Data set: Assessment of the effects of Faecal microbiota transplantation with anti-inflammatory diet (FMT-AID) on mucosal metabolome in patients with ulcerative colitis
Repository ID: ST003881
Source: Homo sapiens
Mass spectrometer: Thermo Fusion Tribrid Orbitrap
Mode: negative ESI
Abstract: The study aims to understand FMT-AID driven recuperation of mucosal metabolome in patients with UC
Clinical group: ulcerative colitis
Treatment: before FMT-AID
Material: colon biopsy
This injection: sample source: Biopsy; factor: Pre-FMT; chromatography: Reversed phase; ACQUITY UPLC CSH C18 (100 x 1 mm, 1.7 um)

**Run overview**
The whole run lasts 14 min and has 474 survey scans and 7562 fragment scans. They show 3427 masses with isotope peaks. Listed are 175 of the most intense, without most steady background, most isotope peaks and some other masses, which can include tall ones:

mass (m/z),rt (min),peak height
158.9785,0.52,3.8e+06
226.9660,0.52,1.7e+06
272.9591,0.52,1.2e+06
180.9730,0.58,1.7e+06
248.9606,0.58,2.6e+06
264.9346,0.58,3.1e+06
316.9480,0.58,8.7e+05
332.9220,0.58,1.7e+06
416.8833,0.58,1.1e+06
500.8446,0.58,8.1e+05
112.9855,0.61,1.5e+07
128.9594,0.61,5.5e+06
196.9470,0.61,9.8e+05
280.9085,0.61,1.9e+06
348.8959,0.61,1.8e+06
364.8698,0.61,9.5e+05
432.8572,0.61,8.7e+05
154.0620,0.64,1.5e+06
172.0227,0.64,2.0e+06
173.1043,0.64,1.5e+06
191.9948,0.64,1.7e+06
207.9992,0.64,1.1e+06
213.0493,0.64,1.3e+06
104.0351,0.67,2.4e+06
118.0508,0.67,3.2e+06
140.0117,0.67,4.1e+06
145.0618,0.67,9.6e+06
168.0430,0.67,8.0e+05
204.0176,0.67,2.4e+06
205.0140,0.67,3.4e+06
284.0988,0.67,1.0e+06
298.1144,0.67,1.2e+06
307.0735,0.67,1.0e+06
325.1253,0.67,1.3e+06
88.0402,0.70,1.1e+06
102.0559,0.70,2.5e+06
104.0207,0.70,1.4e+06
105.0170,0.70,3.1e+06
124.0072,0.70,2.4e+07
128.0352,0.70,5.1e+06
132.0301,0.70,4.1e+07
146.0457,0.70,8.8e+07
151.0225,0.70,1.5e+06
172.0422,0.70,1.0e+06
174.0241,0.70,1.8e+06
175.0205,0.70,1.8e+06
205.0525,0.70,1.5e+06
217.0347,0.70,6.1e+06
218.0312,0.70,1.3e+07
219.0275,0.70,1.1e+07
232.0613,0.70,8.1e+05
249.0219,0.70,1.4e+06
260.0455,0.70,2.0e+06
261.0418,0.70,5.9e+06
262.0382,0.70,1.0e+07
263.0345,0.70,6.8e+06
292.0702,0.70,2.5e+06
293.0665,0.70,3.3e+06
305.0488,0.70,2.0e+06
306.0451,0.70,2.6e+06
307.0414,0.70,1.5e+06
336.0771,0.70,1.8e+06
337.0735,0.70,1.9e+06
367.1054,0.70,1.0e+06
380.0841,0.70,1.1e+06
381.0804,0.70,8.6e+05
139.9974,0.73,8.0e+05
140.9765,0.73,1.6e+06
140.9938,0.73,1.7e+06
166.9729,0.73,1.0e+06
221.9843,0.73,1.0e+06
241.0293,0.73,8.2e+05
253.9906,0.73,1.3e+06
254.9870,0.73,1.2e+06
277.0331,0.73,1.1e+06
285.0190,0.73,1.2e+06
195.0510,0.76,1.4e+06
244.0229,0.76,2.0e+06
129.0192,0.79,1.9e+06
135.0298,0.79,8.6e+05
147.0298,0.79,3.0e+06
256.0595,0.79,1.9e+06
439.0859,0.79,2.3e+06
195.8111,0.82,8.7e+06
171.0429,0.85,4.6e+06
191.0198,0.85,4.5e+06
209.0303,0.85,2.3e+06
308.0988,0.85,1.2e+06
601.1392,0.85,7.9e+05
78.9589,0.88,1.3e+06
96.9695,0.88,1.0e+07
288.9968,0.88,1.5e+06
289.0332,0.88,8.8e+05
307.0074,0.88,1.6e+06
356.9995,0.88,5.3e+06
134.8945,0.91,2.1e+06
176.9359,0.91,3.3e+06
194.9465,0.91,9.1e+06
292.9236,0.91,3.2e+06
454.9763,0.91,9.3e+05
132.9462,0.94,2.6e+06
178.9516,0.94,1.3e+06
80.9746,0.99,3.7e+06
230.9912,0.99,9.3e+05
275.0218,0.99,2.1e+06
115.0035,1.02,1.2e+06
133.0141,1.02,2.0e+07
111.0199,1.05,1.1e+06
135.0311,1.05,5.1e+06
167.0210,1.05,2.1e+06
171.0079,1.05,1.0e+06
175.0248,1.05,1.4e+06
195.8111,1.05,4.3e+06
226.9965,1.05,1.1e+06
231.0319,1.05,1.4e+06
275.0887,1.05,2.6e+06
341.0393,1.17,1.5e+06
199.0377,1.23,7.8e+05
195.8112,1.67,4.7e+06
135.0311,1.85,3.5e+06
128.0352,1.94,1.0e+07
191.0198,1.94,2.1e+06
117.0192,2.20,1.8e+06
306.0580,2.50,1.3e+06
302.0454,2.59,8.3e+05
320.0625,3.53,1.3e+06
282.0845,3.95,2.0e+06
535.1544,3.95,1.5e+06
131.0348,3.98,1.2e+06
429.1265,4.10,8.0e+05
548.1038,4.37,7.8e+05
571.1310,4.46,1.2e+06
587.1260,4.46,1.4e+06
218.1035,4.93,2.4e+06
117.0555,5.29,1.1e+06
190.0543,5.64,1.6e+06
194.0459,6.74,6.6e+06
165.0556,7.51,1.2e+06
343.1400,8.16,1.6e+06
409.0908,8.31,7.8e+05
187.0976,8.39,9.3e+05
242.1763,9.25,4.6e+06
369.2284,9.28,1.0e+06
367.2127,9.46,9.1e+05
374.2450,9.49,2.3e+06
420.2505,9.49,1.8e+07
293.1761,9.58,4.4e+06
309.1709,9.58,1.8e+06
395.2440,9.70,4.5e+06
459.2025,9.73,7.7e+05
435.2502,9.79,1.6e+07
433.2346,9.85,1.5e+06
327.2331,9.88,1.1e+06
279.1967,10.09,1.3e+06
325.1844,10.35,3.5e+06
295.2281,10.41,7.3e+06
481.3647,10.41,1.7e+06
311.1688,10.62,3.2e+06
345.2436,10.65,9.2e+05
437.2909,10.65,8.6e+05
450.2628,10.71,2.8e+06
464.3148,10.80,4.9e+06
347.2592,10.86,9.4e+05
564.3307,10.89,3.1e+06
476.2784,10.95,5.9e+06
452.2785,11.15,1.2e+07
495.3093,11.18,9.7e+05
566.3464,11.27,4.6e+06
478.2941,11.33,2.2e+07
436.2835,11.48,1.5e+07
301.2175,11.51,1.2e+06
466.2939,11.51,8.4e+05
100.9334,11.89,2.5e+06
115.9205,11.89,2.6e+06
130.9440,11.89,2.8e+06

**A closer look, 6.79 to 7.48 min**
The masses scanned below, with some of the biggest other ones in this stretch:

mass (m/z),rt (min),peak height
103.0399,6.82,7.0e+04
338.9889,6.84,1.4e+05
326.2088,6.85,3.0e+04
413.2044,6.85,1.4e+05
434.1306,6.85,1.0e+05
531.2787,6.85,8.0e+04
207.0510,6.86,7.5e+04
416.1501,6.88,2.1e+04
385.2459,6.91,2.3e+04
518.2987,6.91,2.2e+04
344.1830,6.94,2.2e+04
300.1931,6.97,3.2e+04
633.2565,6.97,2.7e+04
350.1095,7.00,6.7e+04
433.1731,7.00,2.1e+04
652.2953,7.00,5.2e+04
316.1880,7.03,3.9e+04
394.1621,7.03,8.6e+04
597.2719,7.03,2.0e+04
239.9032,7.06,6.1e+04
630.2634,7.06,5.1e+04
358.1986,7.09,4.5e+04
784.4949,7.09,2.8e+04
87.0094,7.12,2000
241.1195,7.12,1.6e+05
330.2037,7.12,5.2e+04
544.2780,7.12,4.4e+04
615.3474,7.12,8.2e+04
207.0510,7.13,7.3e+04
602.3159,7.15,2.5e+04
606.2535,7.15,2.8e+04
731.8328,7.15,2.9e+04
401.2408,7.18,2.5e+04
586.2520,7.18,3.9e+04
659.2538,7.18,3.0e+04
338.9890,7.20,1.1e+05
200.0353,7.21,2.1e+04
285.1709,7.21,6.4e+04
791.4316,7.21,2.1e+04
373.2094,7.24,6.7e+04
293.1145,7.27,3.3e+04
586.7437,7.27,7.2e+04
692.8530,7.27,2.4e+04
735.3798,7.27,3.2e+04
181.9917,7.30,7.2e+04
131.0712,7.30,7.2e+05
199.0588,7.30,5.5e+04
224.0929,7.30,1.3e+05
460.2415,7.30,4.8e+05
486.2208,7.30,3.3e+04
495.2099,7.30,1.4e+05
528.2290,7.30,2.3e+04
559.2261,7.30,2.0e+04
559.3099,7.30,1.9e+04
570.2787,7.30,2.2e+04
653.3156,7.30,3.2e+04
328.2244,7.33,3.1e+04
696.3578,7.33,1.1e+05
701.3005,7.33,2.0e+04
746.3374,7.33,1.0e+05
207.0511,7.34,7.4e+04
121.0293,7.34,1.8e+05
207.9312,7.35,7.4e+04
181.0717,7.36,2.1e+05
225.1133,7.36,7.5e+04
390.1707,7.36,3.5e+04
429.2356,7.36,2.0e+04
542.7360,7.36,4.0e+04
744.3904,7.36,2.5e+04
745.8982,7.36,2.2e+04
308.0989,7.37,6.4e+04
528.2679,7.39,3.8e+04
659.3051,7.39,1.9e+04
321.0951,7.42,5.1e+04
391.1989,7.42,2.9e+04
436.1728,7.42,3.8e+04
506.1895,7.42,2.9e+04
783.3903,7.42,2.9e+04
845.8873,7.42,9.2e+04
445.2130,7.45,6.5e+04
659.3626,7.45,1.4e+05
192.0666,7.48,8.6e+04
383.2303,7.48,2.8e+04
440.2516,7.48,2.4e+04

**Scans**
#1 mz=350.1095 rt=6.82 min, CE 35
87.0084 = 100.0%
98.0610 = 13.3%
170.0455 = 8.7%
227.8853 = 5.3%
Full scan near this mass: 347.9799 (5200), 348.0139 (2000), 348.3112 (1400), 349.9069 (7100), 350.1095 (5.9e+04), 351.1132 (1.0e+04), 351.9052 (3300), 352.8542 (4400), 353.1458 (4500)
Likely formula C13H21NO10 ([M-H]-, ion C13H20NO10-). Likely class: Organooxygen compounds.
Assigned peaks: 87.0084 C3H3O3-; 98.0610 C5H8NO-; 170.0455 C7H8NO4- loss of C6H12O6
Ranked candidates for C13H21NO10 [M-H]-: N-Acetyl-9-O-acetylneuraminic acid, CC(=O)NC1C(O)CC(O)(C(=O)O)OC1C(O)C(O)COC(C)=O: 0.49; 7-O-Acetyl-N-acetylneuraminic acid, CC(=O)NC1C(O)CC(O)(C(=O)O)OC1C(OC(C)=O)C(O)CO: 0.11; CC(=O)NC1C(OC(C)=O)CC(O)(C(=O)O)OC1C(O)C(O)CO: 0.06; CC(=O)NC1C(O)CC(O)(C(=O)O)OC1C(O)C(CO)OC(C)=O: 0.04; not listed: 0.30

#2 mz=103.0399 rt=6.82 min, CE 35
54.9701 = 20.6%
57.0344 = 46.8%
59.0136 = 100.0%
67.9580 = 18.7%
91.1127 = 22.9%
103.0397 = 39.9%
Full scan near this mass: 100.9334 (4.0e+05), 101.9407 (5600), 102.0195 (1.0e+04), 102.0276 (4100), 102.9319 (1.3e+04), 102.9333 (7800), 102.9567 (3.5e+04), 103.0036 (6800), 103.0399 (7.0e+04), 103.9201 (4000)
Composition C4H7O3-; not identified further.
Assigned peaks: 57.0344 C3H5O- loss of CH2O2; 59.0136 C2H3O2- loss of C2H4O; 103.0397 C4H7O3- precursor

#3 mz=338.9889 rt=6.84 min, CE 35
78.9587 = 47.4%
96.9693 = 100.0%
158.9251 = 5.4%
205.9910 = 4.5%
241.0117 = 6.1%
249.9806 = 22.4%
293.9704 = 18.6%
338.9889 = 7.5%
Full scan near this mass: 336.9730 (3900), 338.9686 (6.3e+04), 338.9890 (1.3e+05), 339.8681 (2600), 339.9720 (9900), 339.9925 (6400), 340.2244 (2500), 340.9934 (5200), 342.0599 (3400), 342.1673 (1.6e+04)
Likely formula C6H14O12P2 ([M-H]-, ion C6H13O12P2-).
Assigned peaks: 78.9587 O3P-; 96.9693 H2O4P-; 241.0117 C6H10O8P- loss of H3PO4; 338.9889 C6H13O12P2- precursor

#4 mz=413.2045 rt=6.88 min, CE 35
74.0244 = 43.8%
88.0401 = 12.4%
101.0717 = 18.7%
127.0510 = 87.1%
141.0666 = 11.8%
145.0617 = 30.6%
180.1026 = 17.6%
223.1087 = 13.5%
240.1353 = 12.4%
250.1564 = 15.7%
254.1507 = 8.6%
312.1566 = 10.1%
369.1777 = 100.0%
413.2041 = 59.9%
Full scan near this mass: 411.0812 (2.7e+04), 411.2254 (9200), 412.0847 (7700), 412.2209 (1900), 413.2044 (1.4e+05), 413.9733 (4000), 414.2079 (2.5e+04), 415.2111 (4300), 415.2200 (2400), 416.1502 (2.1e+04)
Likely formula C18H30N4O7 ([M-H]-, ion C18H29N4O7-).
Assigned peaks: 74.0244 C2H4NO2-; 88.0401 C3H6NO2-; 101.0717 C4H9N2O-; 127.0510 C5H7N2O2-; 141.0666 C6H9N2O2-; 145.0617 C5H9N2O3-; 180.1026 C10H14NO2-; 223.1087 C11H15N2O3- loss of C7H14N2O4; 240.1353 C11H18N3O3- loss of C7H11NO4; 254.1507 C12H20N3O3- loss of C6H9NO4; 312.1566 C14H22N3O5- loss of C4H7NO2; 369.1777 C16H25N4O6- loss of C2H4O; 413.2041 C18H29N4O7- precursor

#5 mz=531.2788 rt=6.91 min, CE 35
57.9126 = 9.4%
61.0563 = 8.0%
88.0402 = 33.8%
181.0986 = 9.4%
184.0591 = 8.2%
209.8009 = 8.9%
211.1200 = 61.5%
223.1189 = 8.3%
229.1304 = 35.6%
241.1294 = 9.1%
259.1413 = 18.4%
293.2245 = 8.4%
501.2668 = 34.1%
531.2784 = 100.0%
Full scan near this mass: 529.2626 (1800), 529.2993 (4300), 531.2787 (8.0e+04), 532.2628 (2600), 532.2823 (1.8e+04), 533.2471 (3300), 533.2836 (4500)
Likely formula C22H40N6O9 ([M-H]-, ion C22H39N6O9-).
Assigned peaks: 88.0402 C3H6NO2-; 181.0986 C9H13N2O2-; 211.1200 C9H15N4O2-; 229.1304 C9H17N4O3-; 259.1413 C10H19N4O4-; 501.2668 C21H37N6O8- loss of CH2O; 531.2784 C22H39N6O9- precursor

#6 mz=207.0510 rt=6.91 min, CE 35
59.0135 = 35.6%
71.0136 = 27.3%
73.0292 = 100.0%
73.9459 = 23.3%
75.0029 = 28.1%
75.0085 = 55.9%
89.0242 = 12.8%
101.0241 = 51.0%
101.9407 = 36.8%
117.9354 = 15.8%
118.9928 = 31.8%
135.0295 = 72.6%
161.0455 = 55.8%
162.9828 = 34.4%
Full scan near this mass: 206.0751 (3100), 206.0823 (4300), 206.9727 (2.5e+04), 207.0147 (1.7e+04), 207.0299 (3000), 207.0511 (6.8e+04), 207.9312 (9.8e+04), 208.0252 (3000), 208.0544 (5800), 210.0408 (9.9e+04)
Composition C7H11O7-; not identified further.
Assigned peaks: 59.0135 C2H3O2- loss of C5H8O5; 71.0136 C3H3O2- loss of C4H8O5; 73.0292 C3H5O2- loss of C4H6O5; 75.0085 C2H3O3- loss of C5H8O4; 89.0242 C3H5O3- loss of C4H6O4; 101.0241 C4H5O3- loss of C3H6O4; 135.0295 C4H7O5- loss of C3H4O2; 161.0455 C6H9O5- loss of CH2O2

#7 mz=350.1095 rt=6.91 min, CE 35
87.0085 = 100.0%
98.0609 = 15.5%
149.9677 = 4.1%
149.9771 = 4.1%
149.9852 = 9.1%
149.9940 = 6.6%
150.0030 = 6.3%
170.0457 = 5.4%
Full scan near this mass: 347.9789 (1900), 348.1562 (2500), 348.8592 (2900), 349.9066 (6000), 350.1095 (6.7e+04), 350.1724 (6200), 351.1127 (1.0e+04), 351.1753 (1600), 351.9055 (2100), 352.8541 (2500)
Likely formula C13H21NO10 ([M-H]-, ion C13H20NO10-).
Assigned peaks: 87.0085 C3H3O3-; 98.0609 C5H8NO-; 149.9677 C2NO7-; 170.0457 C7H8NO4- loss of C6H12O6
Ranked candidates for C13H21NO10 [M-H]-: N-Acetyl-9-O-acetylneuraminic acid, CC(=O)NC1C(O)CC(O)(C(=O)O)OC1C(O)C(O)COC(C)=O: 0.49; 7-O-Acetyl-N-acetylneuraminic acid, CC(=O)NC1C(O)CC(O)(C(=O)O)OC1C(OC(C)=O)C(O)CO: 0.14; CC(=O)NC1C(O)CC(O)(C(=O)O)OC1C(O)C(CO)OC(C)=O: 0.05; CC(=O)NC1C(OC(C)=O)CC(O)(C(=O)O)OC1C(O)C(O)CO: 0.04; not listed: 0.28

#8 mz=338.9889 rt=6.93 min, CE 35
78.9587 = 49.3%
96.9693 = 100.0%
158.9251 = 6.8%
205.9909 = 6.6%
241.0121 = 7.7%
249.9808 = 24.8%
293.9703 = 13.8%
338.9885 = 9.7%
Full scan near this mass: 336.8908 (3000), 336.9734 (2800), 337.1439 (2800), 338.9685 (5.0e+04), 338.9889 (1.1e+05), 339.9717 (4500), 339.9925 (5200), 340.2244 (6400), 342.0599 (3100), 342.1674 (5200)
Likely formula C6H14O12P2 ([M-H]-, ion C6H13O12P2-).
Assigned peaks: 78.9587 O3P-; 96.9693 H2O4P-; 241.0121 C6H10O8P- loss of H3PO4; 338.9885 C6H13O12P2- precursor

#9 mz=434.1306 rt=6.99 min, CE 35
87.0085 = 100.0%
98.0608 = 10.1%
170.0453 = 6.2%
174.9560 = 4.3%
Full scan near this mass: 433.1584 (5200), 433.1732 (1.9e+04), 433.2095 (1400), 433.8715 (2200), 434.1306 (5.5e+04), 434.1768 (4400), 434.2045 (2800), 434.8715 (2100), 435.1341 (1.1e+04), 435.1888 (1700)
Tentative composition C17H24NO12-.
Assigned peaks: 87.0085 C3H3O3-; 98.0608 C5H8NO-; 170.0453 C7H8NO4-
Ranked candidates for C17H25NO12 [M-H]-: CC(=O)NC1C(O)CC(O)(C(=O)O)OC1C(OC(C)=O)C(COC(C)=O)OC(C)=O: 0.33; not listed: 0.67

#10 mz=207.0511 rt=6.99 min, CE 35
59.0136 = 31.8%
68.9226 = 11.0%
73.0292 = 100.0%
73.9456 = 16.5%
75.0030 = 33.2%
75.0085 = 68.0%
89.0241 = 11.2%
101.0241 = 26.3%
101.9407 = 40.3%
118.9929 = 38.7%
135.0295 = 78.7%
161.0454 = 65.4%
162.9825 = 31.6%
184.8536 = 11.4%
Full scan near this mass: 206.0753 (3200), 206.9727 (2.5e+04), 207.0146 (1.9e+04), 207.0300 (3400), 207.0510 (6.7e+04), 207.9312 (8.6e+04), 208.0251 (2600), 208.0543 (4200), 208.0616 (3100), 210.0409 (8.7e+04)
Composition C7H11O7-; not identified further.
Assigned peaks: 59.0136 C2H3O2- loss of C5H8O5; 73.0292 C3H5O2- loss of C4H6O5; 75.0085 C2H3O3- loss of C5H8O4; 89.0241 C3H5O3- loss of C4H6O4; 101.0241 C4H5O3- loss of C3H6O4; 135.0295 C4H7O5- loss of C3H4O2; 161.0454 C6H9O5- loss of CH2O2

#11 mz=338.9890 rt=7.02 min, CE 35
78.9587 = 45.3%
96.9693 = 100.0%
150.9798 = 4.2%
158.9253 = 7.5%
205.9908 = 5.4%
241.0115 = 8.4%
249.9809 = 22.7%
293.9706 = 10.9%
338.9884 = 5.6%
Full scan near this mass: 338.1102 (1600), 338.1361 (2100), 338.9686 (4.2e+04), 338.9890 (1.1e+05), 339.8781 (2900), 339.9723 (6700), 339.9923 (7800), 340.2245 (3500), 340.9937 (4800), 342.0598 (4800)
Likely formula C6H14O12P2 ([M-H]-, ion C6H13O12P2-).
Assigned peaks: 78.9587 O3P-; 96.9693 H2O4P-; 150.9798 C3H4O5P- loss of C3H9O7P; 241.0115 C6H10O8P- loss of H3PO4; 338.9884 C6H13O12P2- precursor

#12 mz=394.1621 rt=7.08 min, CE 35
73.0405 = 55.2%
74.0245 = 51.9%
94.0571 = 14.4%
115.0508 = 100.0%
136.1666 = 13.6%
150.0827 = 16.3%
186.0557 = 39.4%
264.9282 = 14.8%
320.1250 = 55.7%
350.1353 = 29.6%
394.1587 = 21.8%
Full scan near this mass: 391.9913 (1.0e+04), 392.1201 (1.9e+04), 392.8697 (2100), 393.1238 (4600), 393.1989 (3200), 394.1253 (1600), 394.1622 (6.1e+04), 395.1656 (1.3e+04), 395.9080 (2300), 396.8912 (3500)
Composition C18H24N3O7-; not identified further.
Assigned peaks: 73.0405 C2H5N2O-; 74.0245 C2H4NO2-; 115.0508 C4H7N2O2-; 186.0557 C11H8NO2-; 320.1250 C15H18N3O5- loss of C3H6O2; 350.1353 C16H20N3O6- loss of C2H4O; 394.1587 C18H24N3O7- precursor

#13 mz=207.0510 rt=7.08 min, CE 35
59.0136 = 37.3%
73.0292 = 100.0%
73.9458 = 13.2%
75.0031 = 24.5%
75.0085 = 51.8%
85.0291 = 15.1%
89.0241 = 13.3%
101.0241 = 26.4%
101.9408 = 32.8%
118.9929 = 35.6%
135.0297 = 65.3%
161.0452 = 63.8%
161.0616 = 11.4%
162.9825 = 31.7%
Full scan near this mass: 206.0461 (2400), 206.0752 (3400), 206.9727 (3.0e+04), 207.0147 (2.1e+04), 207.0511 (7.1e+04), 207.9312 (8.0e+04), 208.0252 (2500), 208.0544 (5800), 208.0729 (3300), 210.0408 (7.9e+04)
Composition C7H11O7-; not identified further.
Assigned peaks: 59.0136 C2H3O2- loss of C5H8O5; 73.0292 C3H5O2- loss of C4H6O5; 75.0085 C2H3O3- loss of C5H8O4; 85.0291 C4H5O2- loss of C3H6O5; 89.0241 C3H5O3- loss of C4H6O4; 101.0241 C4H5O3- loss of C3H6O4; 135.0297 C4H7O5- loss of C3H4O2; 161.0452 C6H9O5- loss of CH2O2

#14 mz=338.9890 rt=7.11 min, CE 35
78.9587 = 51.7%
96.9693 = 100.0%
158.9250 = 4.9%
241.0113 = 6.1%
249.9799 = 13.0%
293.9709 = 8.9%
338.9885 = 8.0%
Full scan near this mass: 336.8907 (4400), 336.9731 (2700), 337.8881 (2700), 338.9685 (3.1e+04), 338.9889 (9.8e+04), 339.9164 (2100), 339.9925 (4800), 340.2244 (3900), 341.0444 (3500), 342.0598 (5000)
Likely formula C6H14O12P2 ([M-H]-, ion C6H13O12P2-).
Assigned peaks: 78.9587 O3P-; 96.9693 H2O4P-; 241.0113 C6H10O8P- loss of H3PO4; 338.9885 C6H13O12P2- precursor

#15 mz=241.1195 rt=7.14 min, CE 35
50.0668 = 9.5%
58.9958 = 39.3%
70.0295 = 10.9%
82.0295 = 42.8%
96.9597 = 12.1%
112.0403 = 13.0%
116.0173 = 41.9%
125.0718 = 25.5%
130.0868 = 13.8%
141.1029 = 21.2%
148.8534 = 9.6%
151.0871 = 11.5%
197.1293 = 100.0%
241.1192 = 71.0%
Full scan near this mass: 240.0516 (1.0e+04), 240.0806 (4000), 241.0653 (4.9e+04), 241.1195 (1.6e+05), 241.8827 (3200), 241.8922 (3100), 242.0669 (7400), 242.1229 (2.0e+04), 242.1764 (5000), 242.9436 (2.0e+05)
Likely formula C11H18N2O4 ([M-H]-, ion C11H17N2O4-).
Assigned peaks: 70.0295 C3H4NO- loss of C8H13NO3; 82.0295 C4H4NO- loss of C7H13NO3; 112.0403 C5H6NO2- loss of C6H11NO2; 125.0718 C6H9N2O- loss of C5H8O3; 130.0868 C6H12NO2- loss of C5H5NO2; 141.1029 C7H13N2O- loss of C4H4O3; 151.0871 C8H11N2O- loss of C3H6O3; 197.1293 C10H17N2O2- loss of CO2; 241.1192 C11H17N2O4- precursor
Ranked candidates for C11H18N2O4 [M-H]-: Pyroglutamylleucine, CC(C)CC(NC(=O)C1CCC(=O)N1)C(=O)O: 0.43; PyroglutamylIsoleucine, CCC(C)C(NC(=O)C1CCC(=O)N1)C(=O)O: 0.10; not listed: 0.47

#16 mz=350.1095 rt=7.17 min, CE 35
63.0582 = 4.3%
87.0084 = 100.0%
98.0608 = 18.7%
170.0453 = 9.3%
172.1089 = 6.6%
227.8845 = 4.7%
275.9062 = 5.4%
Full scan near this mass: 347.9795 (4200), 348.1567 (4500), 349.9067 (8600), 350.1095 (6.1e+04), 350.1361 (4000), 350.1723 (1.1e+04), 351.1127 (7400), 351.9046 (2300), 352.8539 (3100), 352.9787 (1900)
Likely formula C13H21NO10 ([M-H]-, ion C13H20NO10-). Likely class: Organooxygen compounds.
Assigned peaks: 87.0084 C3H3O3-; 98.0608 C5H8NO-; 170.0453 C7H8NO4- loss of C6H12O6
Ranked candidates for C13H21NO10 [M-H]-: N-Acetyl-9-O-acetylneuraminic acid, CC(=O)NC1C(O)CC(O)(C(=O)O)OC1C(O)C(O)COC(C)=O: 0.49; 7-O-Acetyl-N-acetylneuraminic acid, CC(=O)NC1C(O)CC(O)(C(=O)O)OC1C(OC(C)=O)C(O)CO: 0.11; CC(=O)NC1C(OC(C)=O)CC(O)(C(=O)O)OC1C(O)C(O)CO: 0.06; CC(=O)NC1C(O)CC(O)(C(=O)O)OC1C(O)C(CO)OC(C)=O: 0.04; not listed: 0.30

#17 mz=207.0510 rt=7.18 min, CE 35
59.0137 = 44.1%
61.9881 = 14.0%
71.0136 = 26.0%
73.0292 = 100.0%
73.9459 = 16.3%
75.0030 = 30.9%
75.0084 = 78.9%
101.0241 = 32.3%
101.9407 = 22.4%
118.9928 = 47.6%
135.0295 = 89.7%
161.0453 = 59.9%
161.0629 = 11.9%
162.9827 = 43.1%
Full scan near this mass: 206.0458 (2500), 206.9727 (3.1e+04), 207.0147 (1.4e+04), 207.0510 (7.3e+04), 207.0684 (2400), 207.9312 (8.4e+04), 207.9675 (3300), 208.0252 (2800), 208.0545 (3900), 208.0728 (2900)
Composition C7H11O7-; not identified further.
Assigned peaks: 59.0137 C2H3O2- loss of C5H8O5; 71.0136 C3H3O2- loss of C4H8O5; 73.0292 C3H5O2- loss of C4H6O5; 75.0084 C2H3O3- loss of C5H8O4; 101.0241 C4H5O3- loss of C3H6O4; 135.0295 C4H7O5- loss of C3H4O2; 161.0453 C6H9O5- loss of CH2O2

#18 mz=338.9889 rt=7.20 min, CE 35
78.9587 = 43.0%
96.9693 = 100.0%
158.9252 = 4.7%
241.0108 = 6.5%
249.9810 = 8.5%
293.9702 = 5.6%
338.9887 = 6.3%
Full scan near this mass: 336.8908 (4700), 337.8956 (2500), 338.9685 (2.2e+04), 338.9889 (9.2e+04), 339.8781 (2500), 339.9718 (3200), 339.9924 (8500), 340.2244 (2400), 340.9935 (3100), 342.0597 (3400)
Likely formula C6H14O12P2 ([M-H]-, ion C6H13O12P2-).
Assigned peaks: 78.9587 O3P-; 96.9693 H2O4P-; 241.0108 C6H10O8P- loss of H3PO4; 338.9887 C6H13O12P2- precursor

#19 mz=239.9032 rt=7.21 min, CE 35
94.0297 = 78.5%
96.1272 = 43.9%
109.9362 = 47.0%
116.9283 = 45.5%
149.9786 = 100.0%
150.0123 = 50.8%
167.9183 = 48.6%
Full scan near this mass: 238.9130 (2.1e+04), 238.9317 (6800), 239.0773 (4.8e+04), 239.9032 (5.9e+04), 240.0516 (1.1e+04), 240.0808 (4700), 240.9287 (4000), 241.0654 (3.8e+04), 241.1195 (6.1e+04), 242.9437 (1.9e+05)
Reads as inorganic or metal-containing ion. A better scan would help confirm this.

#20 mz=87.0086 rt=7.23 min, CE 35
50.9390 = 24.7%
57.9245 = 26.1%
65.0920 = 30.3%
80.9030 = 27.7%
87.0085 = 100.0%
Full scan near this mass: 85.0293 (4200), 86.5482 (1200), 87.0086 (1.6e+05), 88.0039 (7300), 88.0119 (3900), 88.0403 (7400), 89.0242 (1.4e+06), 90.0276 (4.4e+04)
Reads as inorganic or metal-containing ion.

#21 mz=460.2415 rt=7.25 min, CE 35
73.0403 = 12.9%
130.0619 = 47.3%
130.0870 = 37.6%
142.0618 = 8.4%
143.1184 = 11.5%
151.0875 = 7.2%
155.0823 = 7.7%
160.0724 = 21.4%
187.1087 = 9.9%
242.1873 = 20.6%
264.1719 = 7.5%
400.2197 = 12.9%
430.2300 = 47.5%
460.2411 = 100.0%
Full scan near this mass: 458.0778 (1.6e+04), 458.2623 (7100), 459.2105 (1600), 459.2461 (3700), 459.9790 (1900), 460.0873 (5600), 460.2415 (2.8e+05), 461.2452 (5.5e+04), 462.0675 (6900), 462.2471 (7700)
Composition C19H34N5O8-; not identified further. Likely class: Polypeptides.
Assigned peaks: 73.0403 C2H5N2O-; 130.0619 C4H8N3O2-; 130.0870 C6H12NO2-; 142.0618 C5H8N3O2-; 143.1184 C7H15N2O-; 151.0875 C8H11N2O-; 155.0823 C7H11N2O2-; 160.0724 C5H10N3O3-; 187.1087 C8H15N2O3-; 242.1873 C12H24N3O2-; 264.1719 C14H22N3O2- loss of C5H12N2O6; 400.2197 C17H30N5O6- loss of C2H4O2; 430.2300 C18H32N5O7- loss of CH2O; 460.2411 C19H34N5O8- precursor

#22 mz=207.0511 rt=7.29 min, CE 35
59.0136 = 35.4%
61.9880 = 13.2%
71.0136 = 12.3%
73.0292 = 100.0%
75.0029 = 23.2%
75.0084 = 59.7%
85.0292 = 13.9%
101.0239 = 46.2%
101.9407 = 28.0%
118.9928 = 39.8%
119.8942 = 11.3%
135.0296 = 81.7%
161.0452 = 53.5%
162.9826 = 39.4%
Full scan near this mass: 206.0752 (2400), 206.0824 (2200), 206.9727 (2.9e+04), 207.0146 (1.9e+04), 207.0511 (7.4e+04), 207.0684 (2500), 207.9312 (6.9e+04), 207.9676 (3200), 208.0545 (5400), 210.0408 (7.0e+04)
Composition C7H11O7-; not identified further.
Assigned peaks: 59.0136 C2H3O2- loss of C5H8O5; 71.0136 C3H3O2- loss of C4H8O5; 73.0292 C3H5O2- loss of C4H6O5; 75.0084 C2H3O3- loss of C5H8O4; 85.0292 C4H5O2- loss of C3H6O5; 101.0239 C4H5O3- loss of C3H6O4; 135.0296 C4H7O5- loss of C3H4O2; 161.0452 C6H9O5- loss of CH2O2

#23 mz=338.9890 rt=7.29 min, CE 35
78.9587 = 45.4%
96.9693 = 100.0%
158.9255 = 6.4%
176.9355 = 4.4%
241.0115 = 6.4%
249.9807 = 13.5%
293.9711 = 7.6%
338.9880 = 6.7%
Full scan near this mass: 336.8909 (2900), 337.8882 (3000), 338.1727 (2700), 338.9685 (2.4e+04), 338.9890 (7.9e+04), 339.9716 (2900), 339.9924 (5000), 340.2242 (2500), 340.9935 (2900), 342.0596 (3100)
Likely formula C6H14O12P2 ([M-H]-, ion C6H13O12P2-). Likely class: Organooxygen compounds.
Assigned peaks: 78.9587 O3P-; 96.9693 H2O4P-; 241.0115 C6H10O8P- loss of H3PO4; 338.9880 C6H13O12P2- precursor

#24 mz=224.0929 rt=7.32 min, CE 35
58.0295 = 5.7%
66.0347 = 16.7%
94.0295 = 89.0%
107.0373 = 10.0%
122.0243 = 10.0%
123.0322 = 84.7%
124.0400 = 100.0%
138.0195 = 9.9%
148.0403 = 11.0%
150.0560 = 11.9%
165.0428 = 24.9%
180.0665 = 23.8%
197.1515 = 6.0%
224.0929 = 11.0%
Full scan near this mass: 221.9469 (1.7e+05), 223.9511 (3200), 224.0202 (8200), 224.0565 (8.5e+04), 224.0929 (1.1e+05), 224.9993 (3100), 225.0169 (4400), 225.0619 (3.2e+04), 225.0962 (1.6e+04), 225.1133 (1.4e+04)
Composition C11H14NO4-; not identified further.
Assigned peaks: 58.0295 C2H4NO- loss of C9H10O3; 66.0347 C4H4N- loss of C7H10O4; 94.0295 C5H4NO- loss of C6H10O3; 107.0373 C6H5NO-•; 122.0243 C6H4NO2- loss of C5H10O2; 123.0322 C6H5NO2-•; 124.0400 C6H6NO2- loss of C5H8O2; 138.0195 C6H4NO3- loss of C5H10O; 148.0403 C8H6NO2- loss of C3H8O2; 150.0560 C8H8NO2- loss of C3H6O2; 165.0428 C8H7NO3-•; 180.0665 C9H10NO3- loss of C2H4O; 224.0929 C11H14NO4- precursor

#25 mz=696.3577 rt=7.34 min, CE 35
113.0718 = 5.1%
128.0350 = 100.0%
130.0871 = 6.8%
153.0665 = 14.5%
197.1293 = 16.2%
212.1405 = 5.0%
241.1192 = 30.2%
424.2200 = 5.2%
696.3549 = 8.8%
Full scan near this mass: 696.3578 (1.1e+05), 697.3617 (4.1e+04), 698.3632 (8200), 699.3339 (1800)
Likely formula C31H51N7O11 ([M-H]-, ion C31H50N7O11-).
Assigned peaks: 113.0718 C5H9N2O-; 128.0350 C5H6NO3-; 130.0871 C6H12NO2-; 153.0665 C7H9N2O2-; 197.1293 C10H17N2O2-; 212.1405 C10H18N3O2-; 424.2200 C19H30N5O6-; 696.3549 C31H50N7O11- precursor

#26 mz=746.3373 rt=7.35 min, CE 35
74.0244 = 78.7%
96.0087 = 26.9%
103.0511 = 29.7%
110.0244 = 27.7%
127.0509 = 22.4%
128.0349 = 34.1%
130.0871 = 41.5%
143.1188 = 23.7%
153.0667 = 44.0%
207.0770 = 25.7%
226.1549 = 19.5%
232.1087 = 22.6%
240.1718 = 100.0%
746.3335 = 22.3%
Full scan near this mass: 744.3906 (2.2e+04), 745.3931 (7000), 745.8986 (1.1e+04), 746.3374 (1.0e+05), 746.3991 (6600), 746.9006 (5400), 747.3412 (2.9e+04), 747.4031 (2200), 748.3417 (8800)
Unassigned.

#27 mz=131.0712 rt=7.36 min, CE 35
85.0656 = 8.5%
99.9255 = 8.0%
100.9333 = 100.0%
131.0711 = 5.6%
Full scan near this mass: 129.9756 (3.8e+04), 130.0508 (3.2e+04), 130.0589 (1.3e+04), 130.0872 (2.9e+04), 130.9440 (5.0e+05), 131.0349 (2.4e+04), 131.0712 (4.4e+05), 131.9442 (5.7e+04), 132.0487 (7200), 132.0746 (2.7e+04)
Reads as inorganic or metal-containing ion. The spectrum may be mixed.

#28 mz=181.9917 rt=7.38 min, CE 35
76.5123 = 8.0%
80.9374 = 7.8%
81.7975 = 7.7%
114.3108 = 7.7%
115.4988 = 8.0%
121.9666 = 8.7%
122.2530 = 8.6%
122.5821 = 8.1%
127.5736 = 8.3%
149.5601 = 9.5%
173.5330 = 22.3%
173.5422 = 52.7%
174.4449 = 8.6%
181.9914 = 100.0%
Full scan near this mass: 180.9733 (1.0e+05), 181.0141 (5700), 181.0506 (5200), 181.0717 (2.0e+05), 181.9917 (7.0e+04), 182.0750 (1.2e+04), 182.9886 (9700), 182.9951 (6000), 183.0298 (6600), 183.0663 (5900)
Tentative composition C7H4NO3S-. A better scan would help confirm this.

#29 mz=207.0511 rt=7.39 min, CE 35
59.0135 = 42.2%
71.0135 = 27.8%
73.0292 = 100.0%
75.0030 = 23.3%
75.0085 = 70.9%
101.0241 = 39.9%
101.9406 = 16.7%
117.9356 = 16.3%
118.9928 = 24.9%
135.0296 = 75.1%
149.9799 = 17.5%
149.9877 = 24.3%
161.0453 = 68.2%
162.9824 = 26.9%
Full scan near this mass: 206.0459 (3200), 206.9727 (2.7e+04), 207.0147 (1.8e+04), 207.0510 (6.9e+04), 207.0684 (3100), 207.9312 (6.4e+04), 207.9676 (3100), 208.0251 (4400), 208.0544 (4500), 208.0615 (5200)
Composition C7H11O7-; not identified further.
Assigned peaks: 59.0135 C2H3O2- loss of C5H8O5; 71.0135 C3H3O2- loss of C4H8O5; 73.0292 C3H5O2- loss of C4H6O5; 75.0085 C2H3O3- loss of C5H8O4; 101.0241 C4H5O3- loss of C3H6O4; 135.0296 C4H7O5- loss of C3H4O2; 161.0453 C6H9O5- loss of CH2O2

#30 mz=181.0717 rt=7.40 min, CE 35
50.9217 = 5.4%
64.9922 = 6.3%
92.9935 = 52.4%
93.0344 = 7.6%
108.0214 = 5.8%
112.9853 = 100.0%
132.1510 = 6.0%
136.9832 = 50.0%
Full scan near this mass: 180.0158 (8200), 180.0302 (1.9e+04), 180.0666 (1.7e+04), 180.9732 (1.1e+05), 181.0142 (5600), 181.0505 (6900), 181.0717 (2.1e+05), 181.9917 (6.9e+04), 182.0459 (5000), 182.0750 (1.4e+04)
Tentative composition C6H13O6-. Some main peaks are unassigned, so the spectrum may be mixed.

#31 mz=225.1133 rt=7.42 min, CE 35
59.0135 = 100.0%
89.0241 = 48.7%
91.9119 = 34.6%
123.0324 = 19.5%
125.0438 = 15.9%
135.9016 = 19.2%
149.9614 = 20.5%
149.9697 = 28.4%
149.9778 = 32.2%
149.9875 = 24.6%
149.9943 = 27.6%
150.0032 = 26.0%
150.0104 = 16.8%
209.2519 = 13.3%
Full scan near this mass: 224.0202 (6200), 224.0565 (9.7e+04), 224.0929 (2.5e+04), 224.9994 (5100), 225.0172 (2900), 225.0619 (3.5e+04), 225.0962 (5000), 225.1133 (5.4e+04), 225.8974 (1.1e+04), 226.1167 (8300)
Tentative composition C12H17O4-. A better scan would help confirm this. Some main peaks are unassigned, so the spectrum may be mixed. The spectrum may be mixed.

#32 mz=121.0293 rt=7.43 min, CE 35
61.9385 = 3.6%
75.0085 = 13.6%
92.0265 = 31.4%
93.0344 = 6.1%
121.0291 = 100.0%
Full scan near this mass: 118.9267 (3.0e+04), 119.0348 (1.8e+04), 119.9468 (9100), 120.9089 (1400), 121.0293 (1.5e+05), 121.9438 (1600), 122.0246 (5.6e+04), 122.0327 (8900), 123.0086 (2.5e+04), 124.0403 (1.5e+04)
[M-H]- of C7H6O2; a weak lead is 4-hydroxybenzaldehyde, O=Cc1ccc(O)cc1 or something close to it.
Assigned peaks: 92.0265 C6H4O-•; 93.0344 C6H5O- loss of CO; 121.0291 C7H5O2- precursor
Ranked candidates for C7H6O2 [M-H]-: 4-hydroxybenzaldehyde, O=Cc1ccc(O)cc1: 0.50; 3-Hydroxybenzaldehyde, O=Cc1cccc(O)c1: 0.18; 3-(hydroxymethylidene)cyclopenta-1,4-diene-1-carbaldehyde, O=CC1=CC(=CO)C=C1: 0.04; not listed: 0.28

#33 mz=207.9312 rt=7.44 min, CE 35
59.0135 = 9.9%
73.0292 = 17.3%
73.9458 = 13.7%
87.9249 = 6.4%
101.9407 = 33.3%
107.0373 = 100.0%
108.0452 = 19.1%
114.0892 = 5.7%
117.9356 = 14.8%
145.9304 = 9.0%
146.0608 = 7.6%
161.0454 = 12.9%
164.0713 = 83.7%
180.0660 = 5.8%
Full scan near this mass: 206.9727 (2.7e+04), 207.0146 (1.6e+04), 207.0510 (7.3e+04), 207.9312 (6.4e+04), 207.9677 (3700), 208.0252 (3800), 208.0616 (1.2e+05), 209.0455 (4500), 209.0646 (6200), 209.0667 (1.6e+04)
Reads as inorganic or metal-containing ion. A better scan would help confirm this. The spectrum may be mixed.

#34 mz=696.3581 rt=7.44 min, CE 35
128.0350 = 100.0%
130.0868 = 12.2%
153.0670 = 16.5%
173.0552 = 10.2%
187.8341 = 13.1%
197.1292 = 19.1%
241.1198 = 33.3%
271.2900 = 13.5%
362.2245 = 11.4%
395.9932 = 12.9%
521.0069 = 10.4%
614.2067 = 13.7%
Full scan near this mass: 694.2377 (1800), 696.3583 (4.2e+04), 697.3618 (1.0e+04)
Likely formula C31H51N7O11 ([M-H]-, ion C31H50N7O11-).
Assigned peaks: 128.0350 C5H6NO3-; 130.0868 C6H12NO2-; 153.0670 C7H9N2O2-; 197.1292 C10H17N2O2-; 362.2245 C25H30O2-•

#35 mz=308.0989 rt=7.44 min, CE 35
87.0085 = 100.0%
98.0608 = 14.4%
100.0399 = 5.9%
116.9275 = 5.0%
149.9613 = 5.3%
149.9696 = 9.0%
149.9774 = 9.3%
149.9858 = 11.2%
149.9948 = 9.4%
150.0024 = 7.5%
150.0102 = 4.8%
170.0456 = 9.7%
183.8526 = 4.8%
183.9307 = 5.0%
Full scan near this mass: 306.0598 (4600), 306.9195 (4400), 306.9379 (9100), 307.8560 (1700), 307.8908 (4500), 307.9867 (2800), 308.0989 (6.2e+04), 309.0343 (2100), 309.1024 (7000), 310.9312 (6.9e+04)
[M-H]- of C11H19NO9; best candidate, uncertain: N-acetylneuraminate, CC(=O)NC1C(O)CC(O)(C(=O)O)OC1C(O)C(O)CO.
Assigned peaks: 87.0085 C3H3O3-; 98.0608 C5H8NO-; 100.0399 C4H6NO2-; 170.0456 C7H8NO4- loss of C4H10O5
Ranked candidates for C11H19NO9 [M-H]-: N-acetylneuraminate, CC(=O)NC1C(O)CC(O)(C(=O)O)OC1C(O)C(O)CO: 0.66; Aceneuramic acid, CC(=O)NC(C(O)CC(=O)C(=O)O)C(O)C(O)C(O)CO: 0.06; not listed: 0.28

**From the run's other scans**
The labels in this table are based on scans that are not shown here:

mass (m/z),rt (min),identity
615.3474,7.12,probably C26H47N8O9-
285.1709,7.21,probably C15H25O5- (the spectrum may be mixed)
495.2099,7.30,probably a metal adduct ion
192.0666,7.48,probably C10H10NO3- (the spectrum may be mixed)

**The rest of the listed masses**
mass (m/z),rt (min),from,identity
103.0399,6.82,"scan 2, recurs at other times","C4H7O3- (perhaps background, or a peak's tail)"
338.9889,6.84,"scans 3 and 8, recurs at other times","probably C6H14O12P2 [M-H]- (perhaps background, or a peak's tail)"
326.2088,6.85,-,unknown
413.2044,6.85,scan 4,probably C18H30N4O7 [M-H]-
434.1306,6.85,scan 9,tentatively C17H24NO12-
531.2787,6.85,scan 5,probably C22H40N6O9 [M-H]-
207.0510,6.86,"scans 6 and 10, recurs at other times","C7H11O7- (perhaps background, or a peak's tail)"
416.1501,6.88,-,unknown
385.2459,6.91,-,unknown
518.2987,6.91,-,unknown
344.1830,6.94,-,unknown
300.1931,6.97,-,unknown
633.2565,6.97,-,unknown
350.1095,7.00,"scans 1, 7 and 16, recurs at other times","probably C13H21NO10 [M-H]- (perhaps background, or a peak's tail)"
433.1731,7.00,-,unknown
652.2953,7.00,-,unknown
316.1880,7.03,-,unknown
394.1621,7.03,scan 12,C18H24N3O7-
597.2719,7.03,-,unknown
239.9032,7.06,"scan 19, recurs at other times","probably an inorganic or metal-containing ion (perhaps background, or a peak's tail)"
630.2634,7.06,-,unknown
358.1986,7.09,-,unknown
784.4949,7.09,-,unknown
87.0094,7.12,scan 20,probably an inorganic or metal-containing ion
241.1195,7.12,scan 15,probably C11H18N2O4 [M-H]-
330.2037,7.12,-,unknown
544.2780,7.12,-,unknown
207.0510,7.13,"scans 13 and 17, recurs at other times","C7H11O7- (perhaps background, or a peak's tail)"
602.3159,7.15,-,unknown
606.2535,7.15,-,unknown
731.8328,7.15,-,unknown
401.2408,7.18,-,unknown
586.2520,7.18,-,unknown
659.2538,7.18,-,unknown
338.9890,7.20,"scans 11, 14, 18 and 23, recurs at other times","probably C6H14O12P2 [M-H]- (perhaps background, or a peak's tail)"
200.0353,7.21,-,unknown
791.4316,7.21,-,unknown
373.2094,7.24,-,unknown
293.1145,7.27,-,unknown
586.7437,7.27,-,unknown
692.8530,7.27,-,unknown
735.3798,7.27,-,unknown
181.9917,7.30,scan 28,tentatively C7H4NO3S-
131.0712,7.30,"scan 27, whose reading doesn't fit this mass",unknown
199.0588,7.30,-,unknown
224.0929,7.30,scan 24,C11H14NO4-
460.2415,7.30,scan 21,C19H34N5O8-
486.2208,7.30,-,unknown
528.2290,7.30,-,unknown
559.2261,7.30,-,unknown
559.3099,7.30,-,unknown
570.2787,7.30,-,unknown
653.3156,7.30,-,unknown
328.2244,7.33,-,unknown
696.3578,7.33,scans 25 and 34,probably C31H51N7O11 [M-H]-
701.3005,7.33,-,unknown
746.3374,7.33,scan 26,unknown
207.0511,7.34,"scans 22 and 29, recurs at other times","C7H11O7- (perhaps background, or a peak's tail)"
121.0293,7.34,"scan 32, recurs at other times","tentatively 4-hydroxybenzaldehyde or an isomer, C7H6O2 [M-H]- (perhaps background, or a peak's tail)"
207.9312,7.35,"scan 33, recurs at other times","probably an inorganic or metal-containing ion (perhaps background, or a peak's tail)"
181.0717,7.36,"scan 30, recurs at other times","tentatively C6H13O6- (the spectrum may be mixed) (perhaps background, or a peak's tail)"
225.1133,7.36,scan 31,tentatively C12H17O4- (the spectrum may be mixed)
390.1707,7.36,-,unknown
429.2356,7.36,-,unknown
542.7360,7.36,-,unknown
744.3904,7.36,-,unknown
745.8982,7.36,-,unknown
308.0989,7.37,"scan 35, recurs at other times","tentatively N-acetylneuraminate, C11H19NO9 [M-H]- (perhaps background, or a peak's tail)"
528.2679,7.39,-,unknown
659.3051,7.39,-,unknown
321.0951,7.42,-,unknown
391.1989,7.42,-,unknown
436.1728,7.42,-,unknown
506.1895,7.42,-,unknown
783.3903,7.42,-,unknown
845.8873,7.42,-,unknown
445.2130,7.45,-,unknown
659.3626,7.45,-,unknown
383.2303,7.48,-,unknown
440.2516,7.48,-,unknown